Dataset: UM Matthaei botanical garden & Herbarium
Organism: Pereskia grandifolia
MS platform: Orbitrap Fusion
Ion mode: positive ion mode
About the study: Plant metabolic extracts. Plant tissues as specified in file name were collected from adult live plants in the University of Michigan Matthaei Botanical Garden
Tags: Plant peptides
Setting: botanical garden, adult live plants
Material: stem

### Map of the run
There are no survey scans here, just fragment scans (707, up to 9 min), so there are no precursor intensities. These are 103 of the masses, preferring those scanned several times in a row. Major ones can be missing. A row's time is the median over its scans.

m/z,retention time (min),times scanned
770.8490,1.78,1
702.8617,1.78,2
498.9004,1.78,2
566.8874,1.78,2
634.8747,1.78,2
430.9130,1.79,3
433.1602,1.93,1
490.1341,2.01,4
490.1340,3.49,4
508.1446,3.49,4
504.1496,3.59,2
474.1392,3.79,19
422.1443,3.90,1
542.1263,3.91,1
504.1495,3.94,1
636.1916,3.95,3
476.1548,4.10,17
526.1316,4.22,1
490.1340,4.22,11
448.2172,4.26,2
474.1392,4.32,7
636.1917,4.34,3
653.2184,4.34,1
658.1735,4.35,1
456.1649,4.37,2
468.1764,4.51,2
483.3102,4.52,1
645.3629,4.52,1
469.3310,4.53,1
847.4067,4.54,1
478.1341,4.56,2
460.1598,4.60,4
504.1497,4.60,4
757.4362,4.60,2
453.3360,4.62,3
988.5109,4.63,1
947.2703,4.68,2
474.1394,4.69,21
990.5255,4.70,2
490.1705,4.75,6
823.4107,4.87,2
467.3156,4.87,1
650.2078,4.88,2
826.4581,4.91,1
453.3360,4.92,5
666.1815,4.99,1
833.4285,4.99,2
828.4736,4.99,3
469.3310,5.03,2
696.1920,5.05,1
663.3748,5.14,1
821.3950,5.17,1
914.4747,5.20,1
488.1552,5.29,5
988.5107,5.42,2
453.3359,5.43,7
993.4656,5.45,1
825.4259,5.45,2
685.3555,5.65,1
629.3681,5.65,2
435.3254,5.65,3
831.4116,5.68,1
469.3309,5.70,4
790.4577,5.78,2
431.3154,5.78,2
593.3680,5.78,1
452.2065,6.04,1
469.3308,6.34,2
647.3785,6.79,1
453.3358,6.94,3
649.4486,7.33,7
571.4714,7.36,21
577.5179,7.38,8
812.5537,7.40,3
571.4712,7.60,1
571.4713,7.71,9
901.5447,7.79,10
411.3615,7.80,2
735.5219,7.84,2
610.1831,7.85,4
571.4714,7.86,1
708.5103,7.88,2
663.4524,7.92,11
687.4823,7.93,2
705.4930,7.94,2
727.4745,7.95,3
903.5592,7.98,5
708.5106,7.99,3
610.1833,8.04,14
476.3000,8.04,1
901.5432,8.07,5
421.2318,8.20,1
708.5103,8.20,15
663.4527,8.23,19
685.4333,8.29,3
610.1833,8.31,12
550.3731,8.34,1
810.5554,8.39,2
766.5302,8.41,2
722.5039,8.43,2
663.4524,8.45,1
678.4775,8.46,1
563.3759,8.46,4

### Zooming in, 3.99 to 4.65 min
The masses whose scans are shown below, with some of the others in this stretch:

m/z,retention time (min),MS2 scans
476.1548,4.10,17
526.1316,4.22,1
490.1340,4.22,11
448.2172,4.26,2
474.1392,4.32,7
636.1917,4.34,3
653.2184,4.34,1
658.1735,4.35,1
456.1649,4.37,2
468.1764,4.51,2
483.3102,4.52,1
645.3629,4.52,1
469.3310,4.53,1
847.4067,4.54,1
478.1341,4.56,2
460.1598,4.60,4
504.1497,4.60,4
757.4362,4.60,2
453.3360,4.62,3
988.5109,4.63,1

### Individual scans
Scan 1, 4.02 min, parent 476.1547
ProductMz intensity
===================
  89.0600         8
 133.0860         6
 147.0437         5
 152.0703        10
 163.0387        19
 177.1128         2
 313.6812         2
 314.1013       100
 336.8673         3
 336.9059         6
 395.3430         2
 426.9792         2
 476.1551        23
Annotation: Ion formula probably C23H26NO10+. (p = 0.71).
Assigned peaks:
89.0600 C4H9O2+
133.0860 C6H13O3+
147.0437 C9H7O2+
152.0703 C8H10NO2+
163.0387 C9H7O3+
314.1013 C17H16NO5+
476.1551 precursor

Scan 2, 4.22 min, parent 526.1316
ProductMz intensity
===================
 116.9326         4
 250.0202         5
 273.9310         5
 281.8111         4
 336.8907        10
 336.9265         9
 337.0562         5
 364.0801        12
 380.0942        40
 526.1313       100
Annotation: Ion formula probably C24H25NNaO11+. This ion alone may not settle the call. (p = 0.80).
Assigned peaks:
250.0202 C7H8NO9+
337.0562 C15H13O9+
364.0801 C18H15NNaO6+
380.0942 C15H19NNaO9+
526.1313 precursor

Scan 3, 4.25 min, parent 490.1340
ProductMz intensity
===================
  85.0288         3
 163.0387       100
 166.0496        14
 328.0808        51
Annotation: Likely formula C23H23NO11 ([M+H]+, ion C23H24NO11+). (p = 0.75).
Assigned peaks:
163.0387 C9H7O3+
166.0496 C8H8NO3+
328.0808 C17H14NO6+

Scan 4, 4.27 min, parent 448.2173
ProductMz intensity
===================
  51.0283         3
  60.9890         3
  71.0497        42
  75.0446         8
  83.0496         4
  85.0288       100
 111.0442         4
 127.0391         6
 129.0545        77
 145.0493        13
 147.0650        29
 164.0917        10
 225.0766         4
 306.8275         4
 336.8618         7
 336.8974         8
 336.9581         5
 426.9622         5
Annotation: Tentatively CC1OC(OC2C(O)C(CO)OC(OCCc3ccccc3)C2O)C(O)C(O)C1O or a related isomer (C20H30O10, [M+NH4]+). (p = 0.52).
Assigned peaks:
71.0497 C4H7O+
75.0446 C3H7O2+
85.0288 C4H5O2+
111.0442 C6H7O2+
127.0391 C6H7O3+
129.0545 C6H9O3+
145.0493 C6H9O4+
147.0650 C6H11O4+
164.0917 C6H14NO4+
225.0766 C11H13O5+

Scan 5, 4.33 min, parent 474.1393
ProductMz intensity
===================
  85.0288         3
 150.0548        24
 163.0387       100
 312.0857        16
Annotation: Composition C23H24NO10+; not identified further. (p = 0.90).
Assigned peaks:
150.0548 C8H8NO2+
163.0387 C9H7O3+
312.0857 C17H14NO5+

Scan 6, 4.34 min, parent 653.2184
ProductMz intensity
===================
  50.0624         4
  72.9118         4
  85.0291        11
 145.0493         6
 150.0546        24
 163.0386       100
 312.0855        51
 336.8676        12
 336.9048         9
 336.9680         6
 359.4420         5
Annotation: Ion formula probably C29H37N2O15+. This ion alone may not settle the call. (p = 0.88).
Assigned peaks:
85.0291 C4H5O2+
145.0493 C6H9O4+
150.0546 C8H8NO2+
163.0386 C9H7O3+
312.0855 C17H14NO5+
336.9680 C9H5O14+

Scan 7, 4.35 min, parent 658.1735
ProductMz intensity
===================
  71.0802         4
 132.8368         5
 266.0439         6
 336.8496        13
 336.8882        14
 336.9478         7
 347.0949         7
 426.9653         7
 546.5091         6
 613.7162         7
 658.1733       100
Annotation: Composition C29H33NNaO15+; not identified further. This ion alone may not settle the call.

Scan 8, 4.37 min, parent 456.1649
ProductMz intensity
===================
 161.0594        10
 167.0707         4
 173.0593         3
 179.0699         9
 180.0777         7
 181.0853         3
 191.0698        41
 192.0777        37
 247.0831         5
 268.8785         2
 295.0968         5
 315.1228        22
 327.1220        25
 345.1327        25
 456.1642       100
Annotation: Ion formula probably C24H26NO8+. (p = 0.58).
Assigned peaks:
161.0594 C10H9O2+
167.0707 C9H11O3+
173.0593 C11H9O2+
179.0699 C10H11O3+
180.0777 C10H12O3+•
181.0853 C10H13O3+
191.0698 C11H11O3+
192.0777 C11H12O3+•
247.0831 C13H13NO4+•
295.0968 C18H15O4+
315.1228 C18H19O5+
327.1220 C19H19O5+
345.1327 C19H21O6+
456.1642 precursor

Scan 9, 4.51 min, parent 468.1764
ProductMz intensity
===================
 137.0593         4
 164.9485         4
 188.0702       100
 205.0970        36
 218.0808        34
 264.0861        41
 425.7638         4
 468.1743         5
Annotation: Likely formula C24H25N3O7 ([M+H]+, ion C24H26N3O7+). (p = 0.98).
Assigned peaks:
137.0593 C8H9O2+
188.0702 C11H10NO2+
205.0970 C11H13N2O2+
218.0808 C12H12NO3+
264.0861 C13H14NO5+
468.1743 precursor

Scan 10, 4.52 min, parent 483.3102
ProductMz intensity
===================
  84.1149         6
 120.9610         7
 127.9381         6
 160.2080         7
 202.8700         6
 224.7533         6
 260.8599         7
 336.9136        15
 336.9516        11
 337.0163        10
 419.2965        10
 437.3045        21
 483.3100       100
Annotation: Composition C30H43O5+; not identified further. This scan alone may not settle the call.

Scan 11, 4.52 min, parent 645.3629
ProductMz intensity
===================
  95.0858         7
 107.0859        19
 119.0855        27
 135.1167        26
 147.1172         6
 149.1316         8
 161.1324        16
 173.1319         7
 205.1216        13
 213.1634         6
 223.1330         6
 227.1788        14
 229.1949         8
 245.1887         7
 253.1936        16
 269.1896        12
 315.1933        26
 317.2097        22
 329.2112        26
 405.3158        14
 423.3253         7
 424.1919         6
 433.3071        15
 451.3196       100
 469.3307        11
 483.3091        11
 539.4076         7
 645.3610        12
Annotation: Composition C36H53O10+; not identified further. (p = 0.98).
Assigned peaks:
95.0858 C7H11+
107.0859 C8H11+
119.0855 C9H11+
135.1167 C10H15+
147.1172 C11H15+
161.1324 C12H17+
173.1319 C13H17+
205.1216 C13H17O2+
213.1634 C16H21+
223.1330 C13H19O3+
227.1788 C17H23+
229.1949 C17H25+
269.1896 C19H25O+
329.2112 C21H29O3+
405.3158 C29H41O+
423.3253 C29H43O2+
451.3196 C30H43O3+
469.3307 C30H45O4+
483.3091 C30H43O5+
645.3610 precursor
Chance of each structure for C36H52O10 [M+H]+:
CC1(C(=O)O)CC(=O)C2(C)CCC3(C)C(=C2C1)C=CC1C2(C)CCC(OC4OC(C(=O)O)C(O)C(O)C4O)C(C)(C)C2CCC13C (23%)
CC1(C(=O)O)CCC2(C)CCC3(C)C(=CC(=O)C4C5(C)C=CC(OC6OC(C(=O)O)C(O)C(O)C6O)C(C)(C)C5CCC43C)C2C1 (in silico) (3%)
something else (74%)

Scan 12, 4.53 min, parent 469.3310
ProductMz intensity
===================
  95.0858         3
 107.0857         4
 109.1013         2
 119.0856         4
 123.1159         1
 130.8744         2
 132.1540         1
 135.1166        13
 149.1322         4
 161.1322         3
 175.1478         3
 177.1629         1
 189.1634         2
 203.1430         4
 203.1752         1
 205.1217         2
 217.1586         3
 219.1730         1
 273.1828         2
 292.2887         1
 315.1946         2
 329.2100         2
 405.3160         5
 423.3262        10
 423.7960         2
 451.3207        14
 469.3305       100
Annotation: Composition C30H45O4+; not identified further. (p = 1.00).
Assigned peaks:
95.0858 C7H11+
107.0857 C8H11+
109.1013 C8H13+
119.0856 C9H11+
135.1166 C10H15+
149.1322 C11H17+
161.1322 C12H17+
175.1478 C13H19+
189.1634 C14H21+
203.1430 C14H19O+
205.1217 C13H17O2+
217.1586 C15H21O+
315.1946 C20H27O3+
329.2100 C21H29O3+
405.3160 C29H41O+
423.3262 C29H43O2+
451.3207 C30H43O3+
469.3305 precursor

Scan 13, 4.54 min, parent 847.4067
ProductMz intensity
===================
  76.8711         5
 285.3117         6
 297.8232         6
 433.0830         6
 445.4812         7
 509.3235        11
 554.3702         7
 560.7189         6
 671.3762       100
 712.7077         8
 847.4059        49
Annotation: Ion formula probably C42H64NaO16+. (p = 0.89).
Assigned peaks:
509.3235 C30H46NaO5+
671.3762 C36H56NaO10+
847.4059 precursor

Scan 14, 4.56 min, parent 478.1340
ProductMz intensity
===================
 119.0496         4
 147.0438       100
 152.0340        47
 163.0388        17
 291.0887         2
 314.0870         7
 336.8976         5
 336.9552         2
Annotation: Ion formula probably C22H24NO11+. (p = 0.68).
Assigned peaks:
119.0496 C8H7O+
147.0438 C9H7O2+
152.0340 C7H6NO3+
163.0388 C9H7O3+
314.0870 C13H16NO8+

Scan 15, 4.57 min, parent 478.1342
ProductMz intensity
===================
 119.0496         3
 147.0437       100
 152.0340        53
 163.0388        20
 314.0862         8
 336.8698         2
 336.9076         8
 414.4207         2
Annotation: Ion formula probably C22H24NO11+. (p = 0.68).
Assigned peaks:
147.0437 C9H7O2+
152.0340 C7H6NO3+
163.0388 C9H7O3+
314.0862 C13H16NO8+

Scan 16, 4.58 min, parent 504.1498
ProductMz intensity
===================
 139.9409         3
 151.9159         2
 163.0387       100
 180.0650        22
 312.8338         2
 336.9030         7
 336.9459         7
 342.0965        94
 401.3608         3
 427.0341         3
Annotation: Composition C24H26NO11+; not identified further. (p = 0.99).
Assigned peaks:
163.0387 C9H7O3+
180.0650 C9H10NO3+
342.0965 C18H16NO6+

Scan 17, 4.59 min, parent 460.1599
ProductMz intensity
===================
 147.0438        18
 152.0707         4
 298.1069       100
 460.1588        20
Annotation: Ion formula probably C23H26NO9+. (p = 0.76).
Assigned peaks:
147.0438 C9H7O2+
298.1069 C17H16NO4+
460.1588 precursor

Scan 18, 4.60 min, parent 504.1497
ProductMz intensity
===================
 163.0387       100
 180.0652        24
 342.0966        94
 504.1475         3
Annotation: Composition C24H26NO11+; not identified further. (p = 0.99).
Assigned peaks:
163.0387 C9H7O3+
180.0652 C9H10NO3+
342.0966 C18H16NO6+
504.1475 precursor

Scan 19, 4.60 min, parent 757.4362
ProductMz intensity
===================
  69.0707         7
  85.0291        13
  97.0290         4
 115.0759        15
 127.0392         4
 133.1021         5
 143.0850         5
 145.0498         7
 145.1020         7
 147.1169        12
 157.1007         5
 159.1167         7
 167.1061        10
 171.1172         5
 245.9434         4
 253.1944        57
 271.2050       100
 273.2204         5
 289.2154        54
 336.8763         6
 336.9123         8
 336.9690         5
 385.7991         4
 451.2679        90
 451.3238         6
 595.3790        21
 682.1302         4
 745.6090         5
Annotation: Likely formula C39H64O14 ([M+H]+, ion C39H65O14+). (p = 0.94).
Assigned peaks:
69.0707 C5H9+
85.0291 C4H5O2+
115.0759 C6H11O2+
127.0392 C6H7O3+
133.1021 C10H13+
143.0850 C11H11+
145.0498 C6H9O4+
145.1020 C11H13+
147.1169 C11H15+
157.1007 C12H13+
159.1167 C12H15+
167.1061 C10H15O2+
171.1172 C13H15+
253.1944 C19H25+
271.2050 C19H27O+
273.2204 C19H29O+
289.2154 C19H29O2+
336.9690 C9H5O14+
451.2679 C25H39O7+

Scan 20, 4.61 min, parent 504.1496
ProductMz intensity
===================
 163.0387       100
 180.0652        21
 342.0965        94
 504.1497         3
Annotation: Composition C24H26NO11+; not identified further. (p = 0.99).
Assigned peaks:
163.0387 C9H7O3+
180.0652 C9H10NO3+
342.0965 C18H16NO6+
504.1497 precursor

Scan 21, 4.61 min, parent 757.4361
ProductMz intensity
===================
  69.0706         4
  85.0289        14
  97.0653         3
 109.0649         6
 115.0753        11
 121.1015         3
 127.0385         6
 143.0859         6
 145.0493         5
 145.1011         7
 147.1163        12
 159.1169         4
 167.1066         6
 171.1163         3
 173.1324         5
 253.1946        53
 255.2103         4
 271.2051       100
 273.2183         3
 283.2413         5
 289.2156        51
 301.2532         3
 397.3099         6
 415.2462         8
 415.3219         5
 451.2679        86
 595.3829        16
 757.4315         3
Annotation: Likely formula C39H64O14 ([M+H]+, ion C39H65O14+). (p = 0.96).
Assigned peaks:
85.0289 C4H5O2+
109.0649 C7H9O+
115.0753 C6H11O2+
127.0385 C6H7O3+
143.0859 C11H11+
145.0493 C6H9O4+
145.1011 C11H13+
147.1163 C11H15+
159.1169 C12H15+
167.1066 C10H15O2+
173.1324 C13H17+
253.1946 C19H25+
255.2103 C19H27+
271.2051 C19H27O+
283.2413 C21H31+
289.2156 C19H29O2+
397.3099 C27H41O2+
415.2462 C25H35O5+
415.3219 C27H43O3+
451.2679 C25H39O7+
595.3829 C33H55O9+
757.4315 precursor

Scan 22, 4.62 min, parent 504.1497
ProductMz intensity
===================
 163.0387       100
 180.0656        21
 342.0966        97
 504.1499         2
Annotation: Composition C24H26NO11+; not identified further. (p = 0.99).
Assigned peaks:
163.0387 C9H7O3+
180.0656 C9H10NO3+
342.0966 C18H16NO6+
504.1499 precursor

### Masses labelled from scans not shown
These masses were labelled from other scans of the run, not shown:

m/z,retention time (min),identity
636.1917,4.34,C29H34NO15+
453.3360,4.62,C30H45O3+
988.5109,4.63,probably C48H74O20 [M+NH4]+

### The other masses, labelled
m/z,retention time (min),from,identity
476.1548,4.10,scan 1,tentatively C23H26NO10+
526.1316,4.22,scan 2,tentatively C24H25NNaO11+
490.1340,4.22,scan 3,probably C23H23NO11 [M+H]+
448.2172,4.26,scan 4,"tentatively CC1OC(OC2C(O)C(CO)OC(OCCc3ccccc3)C2O)C(O)C(O)C1O or an isomer, C20H30O10 [M+NH4]+"
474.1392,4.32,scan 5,C23H24NO10+
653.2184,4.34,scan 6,tentatively C29H37N2O15+
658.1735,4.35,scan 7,probably C29H33NNaO15+
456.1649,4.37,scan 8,tentatively C24H26NO8+
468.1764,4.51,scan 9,probably C24H25N3O7 [M+H]+
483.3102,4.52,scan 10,probably C30H43O5+
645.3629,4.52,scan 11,C36H53O10+
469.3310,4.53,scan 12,C30H45O4+
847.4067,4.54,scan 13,tentatively C42H64NaO16+
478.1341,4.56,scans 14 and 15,tentatively C22H24NO11+
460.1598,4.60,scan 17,tentatively C23H26NO9+
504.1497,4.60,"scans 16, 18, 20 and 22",C24H26NO11+
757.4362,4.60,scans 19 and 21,probably C39H64O14 [M+H]+